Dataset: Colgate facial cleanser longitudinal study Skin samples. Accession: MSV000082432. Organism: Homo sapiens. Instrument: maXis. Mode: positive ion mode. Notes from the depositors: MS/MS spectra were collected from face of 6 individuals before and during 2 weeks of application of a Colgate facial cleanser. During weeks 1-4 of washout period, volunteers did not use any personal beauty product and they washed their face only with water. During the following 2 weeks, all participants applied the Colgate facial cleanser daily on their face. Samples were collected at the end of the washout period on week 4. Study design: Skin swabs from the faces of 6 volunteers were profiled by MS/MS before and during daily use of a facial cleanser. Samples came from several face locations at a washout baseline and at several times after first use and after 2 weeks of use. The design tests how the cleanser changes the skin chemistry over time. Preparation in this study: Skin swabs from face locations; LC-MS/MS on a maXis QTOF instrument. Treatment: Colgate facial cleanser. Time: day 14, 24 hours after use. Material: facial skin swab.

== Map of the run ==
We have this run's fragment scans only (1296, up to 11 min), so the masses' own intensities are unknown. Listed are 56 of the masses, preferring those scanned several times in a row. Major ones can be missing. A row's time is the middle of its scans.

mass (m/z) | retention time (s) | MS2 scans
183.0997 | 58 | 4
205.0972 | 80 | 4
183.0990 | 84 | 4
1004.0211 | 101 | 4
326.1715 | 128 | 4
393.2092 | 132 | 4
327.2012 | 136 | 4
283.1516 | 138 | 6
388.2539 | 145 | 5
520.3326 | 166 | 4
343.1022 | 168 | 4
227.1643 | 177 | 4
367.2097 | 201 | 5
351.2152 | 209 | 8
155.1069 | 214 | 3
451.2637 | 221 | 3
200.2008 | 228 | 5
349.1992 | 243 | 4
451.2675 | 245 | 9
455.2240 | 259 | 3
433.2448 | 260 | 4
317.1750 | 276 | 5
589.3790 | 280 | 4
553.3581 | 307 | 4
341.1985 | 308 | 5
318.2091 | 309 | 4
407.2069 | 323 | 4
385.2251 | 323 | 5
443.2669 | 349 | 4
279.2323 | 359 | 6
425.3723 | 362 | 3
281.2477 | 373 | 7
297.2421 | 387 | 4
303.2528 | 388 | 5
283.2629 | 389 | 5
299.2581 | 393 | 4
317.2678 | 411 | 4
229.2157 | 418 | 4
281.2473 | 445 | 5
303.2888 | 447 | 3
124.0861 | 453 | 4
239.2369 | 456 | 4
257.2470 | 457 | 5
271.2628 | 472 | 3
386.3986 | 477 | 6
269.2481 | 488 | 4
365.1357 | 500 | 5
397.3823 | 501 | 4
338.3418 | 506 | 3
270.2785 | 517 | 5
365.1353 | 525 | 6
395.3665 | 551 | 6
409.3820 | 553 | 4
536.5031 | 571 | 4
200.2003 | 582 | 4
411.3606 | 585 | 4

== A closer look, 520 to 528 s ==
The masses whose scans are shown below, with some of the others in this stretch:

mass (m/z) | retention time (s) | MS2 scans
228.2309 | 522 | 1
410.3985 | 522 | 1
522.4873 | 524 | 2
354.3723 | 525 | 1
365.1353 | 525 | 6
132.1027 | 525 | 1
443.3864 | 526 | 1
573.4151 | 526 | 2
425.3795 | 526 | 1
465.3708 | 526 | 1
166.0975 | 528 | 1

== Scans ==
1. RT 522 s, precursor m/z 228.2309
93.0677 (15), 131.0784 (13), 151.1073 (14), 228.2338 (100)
Tentative composition C14H30NO+.

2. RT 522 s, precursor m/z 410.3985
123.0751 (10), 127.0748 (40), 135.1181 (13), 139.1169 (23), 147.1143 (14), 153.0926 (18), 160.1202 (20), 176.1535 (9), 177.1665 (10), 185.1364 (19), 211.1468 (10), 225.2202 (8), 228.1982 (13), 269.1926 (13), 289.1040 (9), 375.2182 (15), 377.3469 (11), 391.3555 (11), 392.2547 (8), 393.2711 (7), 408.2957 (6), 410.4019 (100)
Tentative composition C26H52NO2+.

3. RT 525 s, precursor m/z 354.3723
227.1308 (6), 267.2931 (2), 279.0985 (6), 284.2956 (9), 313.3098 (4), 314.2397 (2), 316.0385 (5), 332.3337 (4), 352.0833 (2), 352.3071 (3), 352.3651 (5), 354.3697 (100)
Tentative composition C23H48NO+.

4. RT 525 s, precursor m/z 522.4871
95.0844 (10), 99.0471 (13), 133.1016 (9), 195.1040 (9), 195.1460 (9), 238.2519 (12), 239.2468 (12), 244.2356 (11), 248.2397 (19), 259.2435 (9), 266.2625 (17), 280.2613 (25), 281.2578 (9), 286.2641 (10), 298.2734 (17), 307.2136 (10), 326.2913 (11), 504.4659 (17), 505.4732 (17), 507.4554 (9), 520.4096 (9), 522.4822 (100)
Low-mass fragments fit 133.1016 C10H13+. No formula scored well. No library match.

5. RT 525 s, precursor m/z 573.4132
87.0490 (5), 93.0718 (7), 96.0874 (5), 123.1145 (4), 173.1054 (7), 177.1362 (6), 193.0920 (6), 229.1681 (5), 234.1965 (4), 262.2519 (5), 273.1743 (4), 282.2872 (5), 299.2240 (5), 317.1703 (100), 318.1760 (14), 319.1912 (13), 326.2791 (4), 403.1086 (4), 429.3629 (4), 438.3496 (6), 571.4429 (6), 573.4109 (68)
Tentative composition C33H58NaO6+. A better scan would help confirm this. Estimated probability 0.75.
Peaks:
- 573.4109 = C33H58NaO6+ (precursor)
- 319.1912 = C19H27O4+
- 317.1703 = C17H26NaO4+

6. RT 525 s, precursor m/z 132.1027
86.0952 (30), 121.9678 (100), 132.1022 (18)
Tentative composition C6H14NO2+. A better scan would help confirm this. Much of the strong signal is not assigned to this ion.

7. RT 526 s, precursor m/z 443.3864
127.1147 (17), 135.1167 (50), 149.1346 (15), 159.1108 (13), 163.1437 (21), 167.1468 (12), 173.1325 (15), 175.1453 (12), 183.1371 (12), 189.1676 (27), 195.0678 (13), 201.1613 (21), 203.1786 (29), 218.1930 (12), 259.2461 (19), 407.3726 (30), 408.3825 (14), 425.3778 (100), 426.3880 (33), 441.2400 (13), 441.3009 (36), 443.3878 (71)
The ion is C30H51O2+.

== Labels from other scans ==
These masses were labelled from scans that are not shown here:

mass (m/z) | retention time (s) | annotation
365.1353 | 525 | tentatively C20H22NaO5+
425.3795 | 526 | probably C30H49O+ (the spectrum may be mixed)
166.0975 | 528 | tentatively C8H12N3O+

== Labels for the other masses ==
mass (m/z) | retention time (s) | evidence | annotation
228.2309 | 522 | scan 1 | tentatively C14H30NO+
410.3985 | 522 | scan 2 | tentatively C26H52NO2+
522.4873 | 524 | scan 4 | unknown
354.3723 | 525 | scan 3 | tentatively C23H48NO+
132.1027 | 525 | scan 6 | tentatively C6H14NO2+ (the spectrum may be mixed)
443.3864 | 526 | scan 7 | probably C30H51O2+
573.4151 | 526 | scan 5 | tentatively C33H58NaO6+
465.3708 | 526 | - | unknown